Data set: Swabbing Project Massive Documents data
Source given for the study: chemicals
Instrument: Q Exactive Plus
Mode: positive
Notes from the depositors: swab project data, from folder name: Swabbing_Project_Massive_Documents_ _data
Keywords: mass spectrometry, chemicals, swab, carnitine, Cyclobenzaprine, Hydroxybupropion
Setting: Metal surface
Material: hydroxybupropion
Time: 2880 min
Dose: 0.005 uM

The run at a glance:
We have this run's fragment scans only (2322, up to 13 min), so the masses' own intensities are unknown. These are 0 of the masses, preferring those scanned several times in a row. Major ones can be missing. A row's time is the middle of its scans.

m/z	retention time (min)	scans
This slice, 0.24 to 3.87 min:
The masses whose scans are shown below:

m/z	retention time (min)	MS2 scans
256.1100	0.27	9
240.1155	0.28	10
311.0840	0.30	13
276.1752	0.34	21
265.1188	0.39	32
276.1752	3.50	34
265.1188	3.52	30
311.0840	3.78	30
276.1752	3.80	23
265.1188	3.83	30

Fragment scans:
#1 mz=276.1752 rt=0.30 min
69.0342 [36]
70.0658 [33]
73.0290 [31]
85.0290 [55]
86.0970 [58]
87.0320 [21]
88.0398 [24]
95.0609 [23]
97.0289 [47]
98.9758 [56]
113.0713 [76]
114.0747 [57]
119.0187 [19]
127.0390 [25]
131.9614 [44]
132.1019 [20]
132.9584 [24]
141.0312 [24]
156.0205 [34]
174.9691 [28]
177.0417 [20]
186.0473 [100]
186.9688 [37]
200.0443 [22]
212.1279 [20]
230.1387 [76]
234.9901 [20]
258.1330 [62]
Likely inorganic or metal-containing ion. This scan alone may not settle the call. Confidence 0.78.

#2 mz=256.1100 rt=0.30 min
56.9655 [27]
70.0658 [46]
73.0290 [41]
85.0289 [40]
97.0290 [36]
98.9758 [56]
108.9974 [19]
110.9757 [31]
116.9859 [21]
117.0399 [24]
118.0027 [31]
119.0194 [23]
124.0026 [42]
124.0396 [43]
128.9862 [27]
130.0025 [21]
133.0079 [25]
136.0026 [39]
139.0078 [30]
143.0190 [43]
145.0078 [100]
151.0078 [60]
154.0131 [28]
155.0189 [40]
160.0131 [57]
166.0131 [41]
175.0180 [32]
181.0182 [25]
Likely inorganic or metal-containing ion. This scan alone may not settle the call. Confidence 0.78.

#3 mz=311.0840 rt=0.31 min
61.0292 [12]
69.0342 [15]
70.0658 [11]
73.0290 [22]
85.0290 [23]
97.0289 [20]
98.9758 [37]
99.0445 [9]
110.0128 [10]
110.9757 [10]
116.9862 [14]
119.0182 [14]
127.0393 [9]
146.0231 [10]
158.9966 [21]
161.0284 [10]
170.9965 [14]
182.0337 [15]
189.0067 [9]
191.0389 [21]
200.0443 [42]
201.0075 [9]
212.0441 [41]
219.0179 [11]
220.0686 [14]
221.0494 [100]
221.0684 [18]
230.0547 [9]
Likely calcium adduct ion: CaC10H23O6S+. Confidence 0.70.

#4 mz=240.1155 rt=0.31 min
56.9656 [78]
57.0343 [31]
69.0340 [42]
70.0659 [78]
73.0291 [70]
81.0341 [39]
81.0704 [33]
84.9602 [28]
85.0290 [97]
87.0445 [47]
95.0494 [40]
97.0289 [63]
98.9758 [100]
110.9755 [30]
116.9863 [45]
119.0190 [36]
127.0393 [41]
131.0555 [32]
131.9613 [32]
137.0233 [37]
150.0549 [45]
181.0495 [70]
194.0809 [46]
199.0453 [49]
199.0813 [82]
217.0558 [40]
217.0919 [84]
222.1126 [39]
Likely metal adduct ion. This scan alone may not settle the call. Confidence 0.69.

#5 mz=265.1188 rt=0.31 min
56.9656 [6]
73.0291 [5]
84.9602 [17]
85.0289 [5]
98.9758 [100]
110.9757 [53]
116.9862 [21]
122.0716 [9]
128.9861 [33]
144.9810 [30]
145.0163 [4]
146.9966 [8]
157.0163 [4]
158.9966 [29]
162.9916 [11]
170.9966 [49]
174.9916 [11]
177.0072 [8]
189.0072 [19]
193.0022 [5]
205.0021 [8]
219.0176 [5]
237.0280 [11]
Likely calcium adduct ion: CaC7H21N4O4+. Confidence 0.87.

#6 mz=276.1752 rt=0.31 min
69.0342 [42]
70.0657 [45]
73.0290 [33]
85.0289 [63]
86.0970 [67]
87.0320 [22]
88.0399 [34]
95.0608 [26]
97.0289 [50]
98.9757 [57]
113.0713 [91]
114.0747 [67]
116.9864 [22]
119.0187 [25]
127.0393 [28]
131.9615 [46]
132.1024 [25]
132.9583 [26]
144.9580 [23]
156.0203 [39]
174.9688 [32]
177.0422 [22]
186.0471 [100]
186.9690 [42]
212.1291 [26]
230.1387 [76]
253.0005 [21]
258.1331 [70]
Likely inorganic or metal-containing ion. This scan alone may not settle the call. Confidence 0.78.

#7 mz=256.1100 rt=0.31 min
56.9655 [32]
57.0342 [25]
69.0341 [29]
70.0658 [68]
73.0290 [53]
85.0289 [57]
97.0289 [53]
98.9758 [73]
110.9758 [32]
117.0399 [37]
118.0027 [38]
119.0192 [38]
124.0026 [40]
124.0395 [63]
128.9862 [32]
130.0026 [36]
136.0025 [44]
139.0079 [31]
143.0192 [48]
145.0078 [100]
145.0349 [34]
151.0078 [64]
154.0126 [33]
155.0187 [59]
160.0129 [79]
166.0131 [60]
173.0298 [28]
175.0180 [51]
Likely inorganic or metal-containing ion. This scan alone may not settle the call. Confidence 0.78.

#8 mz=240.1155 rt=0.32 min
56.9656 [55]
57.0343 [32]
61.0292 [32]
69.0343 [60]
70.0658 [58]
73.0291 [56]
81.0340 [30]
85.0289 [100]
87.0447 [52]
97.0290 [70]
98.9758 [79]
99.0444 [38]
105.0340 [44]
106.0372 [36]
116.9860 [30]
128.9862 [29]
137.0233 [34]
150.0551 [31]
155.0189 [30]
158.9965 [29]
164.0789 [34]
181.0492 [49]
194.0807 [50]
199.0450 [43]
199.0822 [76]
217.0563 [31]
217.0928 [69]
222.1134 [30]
Likely metal adduct ion. This scan alone may not settle the call. Confidence 0.69.

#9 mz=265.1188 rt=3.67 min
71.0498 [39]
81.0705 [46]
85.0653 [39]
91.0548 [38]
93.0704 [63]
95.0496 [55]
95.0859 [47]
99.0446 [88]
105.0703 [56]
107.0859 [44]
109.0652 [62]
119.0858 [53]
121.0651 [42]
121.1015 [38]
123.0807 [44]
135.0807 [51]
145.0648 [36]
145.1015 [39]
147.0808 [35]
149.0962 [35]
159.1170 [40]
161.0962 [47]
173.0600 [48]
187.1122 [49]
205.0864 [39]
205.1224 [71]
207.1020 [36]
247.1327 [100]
Ion formula C13H17N2O4+; adduct and structure open. This scan alone may not settle the call. Confidence 0.98.
Assigned peaks:
  207.1020 C12H15O3+ (loss of CH2N2O)
  205.0864 C12H13O3+ (loss of CH4N2O)
  173.0600 C11H9O2+ (loss of C2H8N2O2)
  161.0962 C11H13O+
  159.1170 C12H15+
  149.0962 C10H13O+
  147.0808 C10H11O+
  145.1015 C11H13+
  145.0648 C10H9O+
  135.0807 C9H11O+
  123.0807 C8H11O+
  121.1015 C9H13+
  121.0651 C8H9O+
  119.0858 C9H11+
  109.0652 C7H9O+
  107.0859 C8H11+
  105.0703 C8H9+
  99.0446 C5H7O2+
  95.0859 C7H11+
  95.0496 C6H7O+
  93.0704 C7H9+
  91.0548 C7H7+
  85.0653 C5H9O+
  81.0705 C6H9+
  71.0498 C4H7O+

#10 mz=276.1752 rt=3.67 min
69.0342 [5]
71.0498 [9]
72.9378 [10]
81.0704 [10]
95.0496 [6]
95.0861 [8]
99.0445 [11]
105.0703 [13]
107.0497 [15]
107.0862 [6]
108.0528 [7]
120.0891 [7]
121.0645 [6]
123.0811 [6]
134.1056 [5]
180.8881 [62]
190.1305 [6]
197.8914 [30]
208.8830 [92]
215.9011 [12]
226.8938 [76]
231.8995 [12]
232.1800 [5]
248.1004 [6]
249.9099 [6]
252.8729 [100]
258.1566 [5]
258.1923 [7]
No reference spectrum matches. Formula: undetermined. By mass alone: 105.0703 C8H9+, 95.0861 C7H11+, 81.0704 C6H9+, 71.0498 C4H7O+, 69.0342 C4H5O+.

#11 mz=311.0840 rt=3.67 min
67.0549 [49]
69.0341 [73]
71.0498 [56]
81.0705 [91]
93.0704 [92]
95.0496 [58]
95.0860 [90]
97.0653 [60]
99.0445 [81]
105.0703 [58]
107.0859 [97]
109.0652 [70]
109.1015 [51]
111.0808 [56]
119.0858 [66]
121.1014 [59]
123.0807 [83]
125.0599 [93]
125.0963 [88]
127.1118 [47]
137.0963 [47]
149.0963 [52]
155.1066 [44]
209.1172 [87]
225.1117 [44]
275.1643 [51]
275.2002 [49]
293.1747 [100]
Best ion formula, uncertain: C12H15N4O4S+. This scan alone may not settle the call. Confidence 0.85.
Assigned peaks:
  225.1117 C10H15N3O3+•
  209.1172 C10H15N3O2+•
  155.1066 C9H15O2+
  149.0963 C10H13O+
  137.0963 C9H13O+
  125.0963 C8H13O+
  125.0599 C7H9O2+
  123.0807 C8H11O+
  121.1014 C9H13+
  119.0858 C9H11+
  111.0808 C7H11O+
  109.1015 C8H13+
  109.0652 C7H9O+
  107.0859 C8H11+
  105.0703 C8H9+
  99.0445 C5H7O2+
  97.0653 C6H9O+
  95.0860 C7H11+
  95.0496 C6H7O+
  93.0704 C7H9+
  81.0705 C6H9+
  71.0498 C4H7O+
  69.0341 C4H5O+
  67.0549 C5H7+

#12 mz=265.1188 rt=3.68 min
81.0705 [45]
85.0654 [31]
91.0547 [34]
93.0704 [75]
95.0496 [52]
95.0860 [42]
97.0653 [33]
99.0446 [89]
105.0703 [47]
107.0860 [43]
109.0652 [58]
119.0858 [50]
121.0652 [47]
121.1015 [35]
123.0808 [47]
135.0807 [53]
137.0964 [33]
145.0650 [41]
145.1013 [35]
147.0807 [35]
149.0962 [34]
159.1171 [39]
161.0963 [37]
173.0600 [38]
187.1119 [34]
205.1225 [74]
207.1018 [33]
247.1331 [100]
Ion formula C13H17N2O4+; adduct and structure open. Confidence 0.98. Class: Carboxylic acids and derivatives. This scan alone may not settle the call.
Assigned peaks:
  207.1018 C12H15O3+ (loss of CH2N2O)
  173.0600 C11H9O2+ (loss of C2H8N2O2)
  161.0963 C11H13O+
  159.1171 C12H15+
  149.0962 C10H13O+
  147.0807 C10H11O+
  145.1013 C11H13+
  145.0650 C10H9O+
  137.0964 C9H13O+
  135.0807 C9H11O+
  123.0808 C8H11O+
  121.1015 C9H13+
  121.0652 C8H9O+
  119.0858 C9H11+
  109.0652 C7H9O+
  107.0860 C8H11+
  105.0703 C8H9+
  99.0446 C5H7O2+
  97.0653 C6H9O+
  95.0860 C7H11+
  95.0496 C6H7O+
  93.0704 C7H9+
  91.0547 C7H7+
  85.0654 C5H9O+
  81.0705 C6H9+

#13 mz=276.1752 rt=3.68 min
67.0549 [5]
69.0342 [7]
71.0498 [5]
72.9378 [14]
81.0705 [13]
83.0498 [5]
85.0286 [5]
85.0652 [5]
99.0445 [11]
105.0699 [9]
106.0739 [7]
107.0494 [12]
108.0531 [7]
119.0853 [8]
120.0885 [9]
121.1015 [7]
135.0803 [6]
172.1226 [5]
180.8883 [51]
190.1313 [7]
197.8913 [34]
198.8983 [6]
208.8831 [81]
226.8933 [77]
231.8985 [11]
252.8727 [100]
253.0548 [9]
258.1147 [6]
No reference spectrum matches. Formula: undetermined. By mass alone: 119.0853 C9H11+, 105.0699 C8H9+, 85.0286 C4H5O2+, 81.0705 C6H9+, 71.0498 C4H7O+, 69.0342 C4H5O+.

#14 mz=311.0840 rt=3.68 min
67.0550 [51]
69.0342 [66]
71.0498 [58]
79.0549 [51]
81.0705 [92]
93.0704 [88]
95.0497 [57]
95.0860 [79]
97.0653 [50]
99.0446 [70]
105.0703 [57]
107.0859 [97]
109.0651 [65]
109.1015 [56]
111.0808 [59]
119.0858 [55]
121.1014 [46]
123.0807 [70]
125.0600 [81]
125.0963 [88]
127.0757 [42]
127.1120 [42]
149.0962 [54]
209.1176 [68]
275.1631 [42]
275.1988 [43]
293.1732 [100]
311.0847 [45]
Best ion formula, uncertain: C12H15N4O4S+. This scan alone may not settle the call. Confidence 0.90.
Assigned peaks:
  311.0847 precursor
  209.1176 C10H15N3O2+•
  149.0962 C10H13O+
  127.0757 C7H11O2+
  125.0963 C8H13O+
  125.0600 C7H9O2+
  123.0807 C8H11O+
  121.1014 C9H13+
  119.0858 C9H11+
  111.0808 C7H11O+
  109.1015 C8H13+
  109.0651 C7H9O+
  107.0859 C8H11+
  105.0703 C8H9+
  99.0446 C5H7O2+
  97.0653 C6H9O+
  95.0860 C7H11+
  95.0497 C6H7O+
  93.0704 C7H9+
  81.0705 C6H9+
  79.0549 C6H7+
  71.0498 C4H7O+
  69.0342 C4H5O+
  67.0550 C5H7+

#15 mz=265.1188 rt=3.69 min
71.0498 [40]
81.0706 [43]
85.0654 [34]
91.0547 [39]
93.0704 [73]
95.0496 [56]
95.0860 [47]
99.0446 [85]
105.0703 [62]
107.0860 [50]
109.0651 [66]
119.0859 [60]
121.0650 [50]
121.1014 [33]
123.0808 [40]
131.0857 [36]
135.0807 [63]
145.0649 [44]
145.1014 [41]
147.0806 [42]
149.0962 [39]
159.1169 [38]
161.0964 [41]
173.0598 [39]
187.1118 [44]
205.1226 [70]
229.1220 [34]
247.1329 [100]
Ion formula C13H17N2O4+; adduct and structure open. This scan alone may not settle the call. Confidence 0.98.
Assigned peaks:
  173.0598 C11H9O2+ (loss of C2H8N2O2)
  161.0964 C11H13O+
  159.1169 C12H15+
  149.0962 C10H13O+
  147.0806 C10H11O+
  145.1014 C11H13+
  145.0649 C10H9O+
  135.0807 C9H11O+
  131.0857 C10H11+
  123.0808 C8H11O+
  121.1014 C9H13+
  121.0650 C8H9O+
  119.0859 C9H11+
  109.0651 C7H9O+
  107.0860 C8H11+
  105.0703 C8H9+
  99.0446 C5H7O2+
  95.0860 C7H11+
  95.0496 C6H7O+
  93.0704 C7H9+
  91.0547 C7H7+
  85.0654 C5H9O+
  81.0706 C6H9+
  71.0498 C4H7O+

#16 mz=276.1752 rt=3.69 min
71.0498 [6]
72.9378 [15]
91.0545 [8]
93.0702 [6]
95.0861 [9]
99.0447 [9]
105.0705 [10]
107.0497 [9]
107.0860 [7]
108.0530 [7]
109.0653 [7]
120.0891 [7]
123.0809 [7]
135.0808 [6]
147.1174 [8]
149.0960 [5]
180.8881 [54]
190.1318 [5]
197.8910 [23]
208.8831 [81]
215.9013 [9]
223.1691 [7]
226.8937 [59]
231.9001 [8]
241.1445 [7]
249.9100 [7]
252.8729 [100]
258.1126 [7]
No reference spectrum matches. Formula: undetermined. By mass alone: 105.0705 C8H9+, 99.0447 C5H7O2+, 95.0861 C7H11+, 93.0702 C7H9+, 91.0545 C7H7+, 71.0498 C4H7O+.

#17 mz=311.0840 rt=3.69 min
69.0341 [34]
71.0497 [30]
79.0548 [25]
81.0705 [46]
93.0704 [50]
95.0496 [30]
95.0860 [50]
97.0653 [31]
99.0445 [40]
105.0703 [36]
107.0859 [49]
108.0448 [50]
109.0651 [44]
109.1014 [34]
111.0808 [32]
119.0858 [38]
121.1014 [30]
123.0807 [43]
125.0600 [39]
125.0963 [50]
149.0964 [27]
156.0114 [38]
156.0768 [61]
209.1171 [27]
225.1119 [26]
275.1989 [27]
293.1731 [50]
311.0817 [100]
Likely Sulfadimethoxine, COc1cc(NS(=O)(=O)c2ccc(N)cc2)nc(OC)n1 or a close isomer (C12H14N4O4S, [M+H]+). This scan alone may not settle the call. Confidence 0.77.
Assigned peaks:
  311.0817 precursor
  225.1119 C10H15N3O3+•
  209.1171 C10H15N3O2+•
  156.0768 C6H10N3O2+
  156.0114 C6H6NO2S+
  149.0964 C10H13O+
  125.0963 C8H13O+
  125.0600 C7H9O2+
  123.0807 C8H11O+
  121.1014 C9H13+
  119.0858 C9H11+
  111.0808 C7H11O+
  109.1014 C8H13+
  109.0651 C7H9O+
  108.0448 C6H6NO+
  107.0859 C8H11+
  105.0703 C8H9+
  99.0445 C5H7O2+
  97.0653 C6H9O+
  95.0860 C7H11+
  95.0496 C6H7O+
  93.0704 C7H9+
  81.0705 C6H9+
  79.0548 C6H7+
  71.0497 C4H7O+
  69.0341 C4H5O+
Possible structures for C12H14N4O4S [M+H]+ (probability):
  Sulfadimethoxine, COc1cc(NS(=O)(=O)c2ccc(N)cc2)nc(OC)n1 35%
  Sulfadoxine, COc1ncnc(NS(=O)(=O)c2ccc(N)cc2)c1OC 7%
  sulphamoprine, COc1cc(OC)nc(NS(=O)(=O)c2ccc(N)cc2)n1 5%
  something else 53%

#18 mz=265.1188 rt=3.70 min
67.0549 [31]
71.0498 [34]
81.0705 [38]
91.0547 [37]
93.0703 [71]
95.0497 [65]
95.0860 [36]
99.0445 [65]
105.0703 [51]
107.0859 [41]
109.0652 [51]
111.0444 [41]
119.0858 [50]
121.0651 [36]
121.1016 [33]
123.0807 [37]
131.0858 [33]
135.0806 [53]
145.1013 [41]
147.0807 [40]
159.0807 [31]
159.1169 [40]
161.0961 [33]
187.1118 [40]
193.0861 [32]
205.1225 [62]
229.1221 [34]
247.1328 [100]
Ion formula C13H17N2O4+; adduct and structure open. This scan alone may not settle the call. Confidence 0.98.
Assigned peaks:
  193.0861 C11H13O3+ (loss of C2H4N2O)
  161.0961 C11H13O+
  159.1169 C12H15+
  159.0807 C11H11O+
  147.0807 C10H11O+
  145.1013 C11H13+
  135.0806 C9H11O+
  131.0858 C10H11+
  123.0807 C8H11O+
  121.1016 C9H13+
  121.0651 C8H9O+
  119.0858 C9H11+
  111.0444 C6H7O2+
  109.0652 C7H9O+
  107.0859 C8H11+
  105.0703 C8H9+
  99.0445 C5H7O2+
  95.0860 C7H11+
  95.0497 C6H7O+
  93.0703 C7H9+
  91.0547 C7H7+
  81.0705 C6H9+
  71.0498 C4H7O+
  67.0549 C5H7+

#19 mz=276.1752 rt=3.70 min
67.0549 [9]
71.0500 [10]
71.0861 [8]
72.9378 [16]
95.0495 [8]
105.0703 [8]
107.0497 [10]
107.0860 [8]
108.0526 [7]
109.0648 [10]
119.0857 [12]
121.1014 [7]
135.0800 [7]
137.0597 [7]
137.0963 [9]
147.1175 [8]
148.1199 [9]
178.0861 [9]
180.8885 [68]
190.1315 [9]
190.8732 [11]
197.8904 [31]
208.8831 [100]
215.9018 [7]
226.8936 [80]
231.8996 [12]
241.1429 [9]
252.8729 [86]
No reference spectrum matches. Formula: undetermined. By mass alone: 119.0857 C9H11+, 105.0703 C8H9+, 71.0861 C5H11+, 71.0500 C4H7O+, 67.0549 C5H7+.

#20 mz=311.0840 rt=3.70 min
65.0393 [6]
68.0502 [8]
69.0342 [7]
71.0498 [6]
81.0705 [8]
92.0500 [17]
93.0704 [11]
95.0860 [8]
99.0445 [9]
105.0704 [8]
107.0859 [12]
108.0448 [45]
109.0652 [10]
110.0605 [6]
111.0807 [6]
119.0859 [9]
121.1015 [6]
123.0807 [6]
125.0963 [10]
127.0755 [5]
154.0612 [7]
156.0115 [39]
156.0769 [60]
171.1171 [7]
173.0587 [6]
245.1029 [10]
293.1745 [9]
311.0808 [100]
Likely Sulfadimethoxine, COc1cc(NS(=O)(=O)c2ccc(N)cc2)nc(OC)n1 or a close isomer (C12H14N4O4S, [M+H]+). Confidence 0.75.
Assigned peaks:
  311.0808 precursor
  245.1029 C12H13N4O2+ (loss of H2O2S)
  156.0769 C6H10N3O2+
  156.0115 C6H6NO2S+
  154.0612 C6H8N3O2+
  127.0755 C7H11O2+
  125.0963 C8H13O+
  123.0807 C8H11O+
  121.1015 C9H13+
  119.0859 C9H11+
  111.0807 C7H11O+
  110.0605 C6H8NO+
  109.0652 C7H9O+
  108.0448 C6H6NO+
  107.0859 C8H11+
  105.0704 C8H9+
  99.0445 C5H7O2+
  95.0860 C7H11+
  93.0704 C7H9+
  92.0500 C6H6N+
  81.0705 C6H9+
  71.0498 C4H7O+
  69.0342 C4H5O+
  68.0502 C4H6N+
  65.0393 C5H5+
Possible structures for C12H14N4O4S [M+H]+ (probability):
  Sulfadimethoxine, COc1cc(NS(=O)(=O)c2ccc(N)cc2)nc(OC)n1 36%
  Sulfadoxine, COc1ncnc(NS(=O)(=O)c2ccc(N)cc2)c1OC 11%
  sulphamoprine, COc1cc(OC)nc(NS(=O)(=O)c2ccc(N)cc2)n1 4%
  something else 49%

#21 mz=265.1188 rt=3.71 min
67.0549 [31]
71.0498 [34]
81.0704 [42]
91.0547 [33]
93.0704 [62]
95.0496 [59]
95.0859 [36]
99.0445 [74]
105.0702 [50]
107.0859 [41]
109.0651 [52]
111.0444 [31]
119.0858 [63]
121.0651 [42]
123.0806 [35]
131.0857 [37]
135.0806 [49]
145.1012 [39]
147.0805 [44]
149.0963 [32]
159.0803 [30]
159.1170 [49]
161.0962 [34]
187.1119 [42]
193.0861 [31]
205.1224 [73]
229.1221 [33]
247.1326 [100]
Ion formula C13H17N2O4+; adduct and structure open. This scan alone may not settle the call. Confidence 0.98.
Assigned peaks:
  193.0861 C11H13O3+ (loss of C2H4N2O)
  161.0962 C11H13O+
  159.1170 C12H15+
  159.0803 C11H11O+
  149.0963 C10H13O+
  147.0805 C10H11O+
  145.1012 C11H13+
  135.0806 C9H11O+
  131.0857 C10H11+
  123.0806 C8H11O+
  121.0651 C8H9O+
  119.0858 C9H11+
  111.0444 C6H7O2+
  109.0651 C7H9O+
  107.0859 C8H11+
  105.0702 C8H9+
  99.0445 C5H7O2+
  95.0859 C7H11+
  95.0496 C6H7O+
  93.0704 C7H9+
  91.0547 C7H7+
  81.0704 C6H9+
  71.0498 C4H7O+
  67.0549 C5H7+

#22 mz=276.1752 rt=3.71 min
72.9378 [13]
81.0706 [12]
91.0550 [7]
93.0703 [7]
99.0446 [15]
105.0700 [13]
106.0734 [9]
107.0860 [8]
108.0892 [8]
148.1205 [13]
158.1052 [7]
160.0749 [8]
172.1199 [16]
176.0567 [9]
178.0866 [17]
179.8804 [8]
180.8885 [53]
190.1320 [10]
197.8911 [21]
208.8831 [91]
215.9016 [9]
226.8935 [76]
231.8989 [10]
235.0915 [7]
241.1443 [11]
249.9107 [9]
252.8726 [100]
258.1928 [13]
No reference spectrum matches. Formula: undetermined. By mass alone: 105.0700 C8H9+, 93.0703 C7H9+, 91.0550 C7H7+, 81.0706 C6H9+.

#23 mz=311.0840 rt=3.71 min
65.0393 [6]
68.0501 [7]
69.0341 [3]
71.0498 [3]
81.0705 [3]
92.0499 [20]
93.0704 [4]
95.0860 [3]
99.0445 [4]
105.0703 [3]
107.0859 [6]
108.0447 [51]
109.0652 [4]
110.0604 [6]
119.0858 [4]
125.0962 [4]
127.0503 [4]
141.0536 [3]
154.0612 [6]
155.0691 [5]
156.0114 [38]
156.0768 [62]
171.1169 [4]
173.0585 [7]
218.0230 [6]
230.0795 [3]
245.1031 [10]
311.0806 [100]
Likely Sulfadimethoxine, COc1cc(NS(=O)(=O)c2ccc(N)cc2)nc(OC)n1 or a close isomer (C12H14N4O4S, [M+H]+). Confidence 0.78.
Assigned peaks:
  311.0806 precursor
  245.1031 C12H13N4O2+ (loss of H2O2S)
  218.0230 C6H8N3O4S+ (loss of C6H7N)
  173.0585 C9H7N3O+•
  156.0768 C6H10N3O2+
  156.0114 C6H6NO2S+
  154.0612 C6H8N3O2+
  127.0503 C5H7N2O2+
  125.0962 C8H13O+
  119.0858 C9H11+
  110.0604 C6H8NO+
  109.0652 C7H9O+
  108.0447 C6H6NO+
  107.0859 C8H11+
  105.0703 C8H9+
  99.0445 C5H7O2+
  95.0860 C7H11+
  93.0704 C7H9+
  92.0499 C6H6N+
  81.0705 C6H9+
  71.0498 C4H7O+
  69.0341 C4H5O+
  68.0501 C4H6N+
  65.0393 C5H5+
Possible structures for C12H14N4O4S [M+H]+ (probability):
  Sulfadimethoxine, COc1cc(NS(=O)(=O)c2ccc(N)cc2)nc(OC)n1 37%
  Sulfadoxine, COc1ncnc(NS(=O)(=O)c2ccc(N)cc2)c1OC 11%
  sulphamoprine, COc1cc(OC)nc(NS(=O)(=O)c2ccc(N)cc2)n1 4%
  something else 48%

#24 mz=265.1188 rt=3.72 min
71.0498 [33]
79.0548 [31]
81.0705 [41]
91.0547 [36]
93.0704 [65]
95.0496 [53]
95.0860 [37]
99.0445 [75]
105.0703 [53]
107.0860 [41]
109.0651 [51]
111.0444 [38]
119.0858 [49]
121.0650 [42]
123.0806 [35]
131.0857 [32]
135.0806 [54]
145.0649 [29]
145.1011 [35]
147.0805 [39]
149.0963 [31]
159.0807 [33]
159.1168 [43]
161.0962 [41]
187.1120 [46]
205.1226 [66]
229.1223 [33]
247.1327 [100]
Ion formula C13H17N2O4+; adduct and structure open. Confidence 0.98. Class: Carboxylic acids and derivatives. This scan alone may not settle the call.
Assigned peaks:
  161.0962 C11H13O+
  159.1168 C12H15+
  159.0807 C11H11O+
  149.0963 C10H13O+
  147.0805 C10H11O+
  145.1011 C11H13+
  145.0649 C10H9O+
  135.0806 C9H11O+
  131.0857 C10H11+
  123.0806 C8H11O+
  121.0650 C8H9O+
  119.0858 C9H11+
  111.0444 C6H7O2+
  109.0651 C7H9O+
  107.0860 C8H11+
  105.0703 C8H9+
  99.0445 C5H7O2+
  95.0860 C7H11+
  95.0496 C6H7O+
  93.0704 C7H9+
  91.0547 C7H7+
  81.0705 C6H9+
  79.0548 C6H7+
  71.0498 C4H7O+

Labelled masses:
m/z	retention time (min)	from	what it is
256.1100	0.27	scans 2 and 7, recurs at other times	probably an inorganic or metal-containing ion (perhaps background, or a peak's tail)
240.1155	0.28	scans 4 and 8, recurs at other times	probably a metal adduct ion (perhaps background, or a peak's tail)
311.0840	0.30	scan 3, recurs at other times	probably a calcium adduct ion (perhaps background, or a peak's tail)
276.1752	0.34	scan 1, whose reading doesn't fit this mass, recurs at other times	unknown (perhaps background, or a peak's tail)
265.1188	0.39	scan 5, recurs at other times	probably a calcium adduct ion (perhaps background, or a peak's tail)
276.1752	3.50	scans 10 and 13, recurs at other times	unknown (perhaps background, or a peak's tail)
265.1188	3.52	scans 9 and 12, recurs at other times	probably C13H17N2O4+ (perhaps background, or a peak's tail)
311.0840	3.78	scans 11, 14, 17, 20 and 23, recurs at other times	likely Sulfadimethoxine or an isomer, C12H14N4O4S [M+H]+, often an added standard (perhaps background, or a peak's tail)
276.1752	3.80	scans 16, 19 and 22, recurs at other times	unknown (perhaps background, or a peak's tail)
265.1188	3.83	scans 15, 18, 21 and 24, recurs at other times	probably C13H17N2O4+ (perhaps background, or a peak's tail)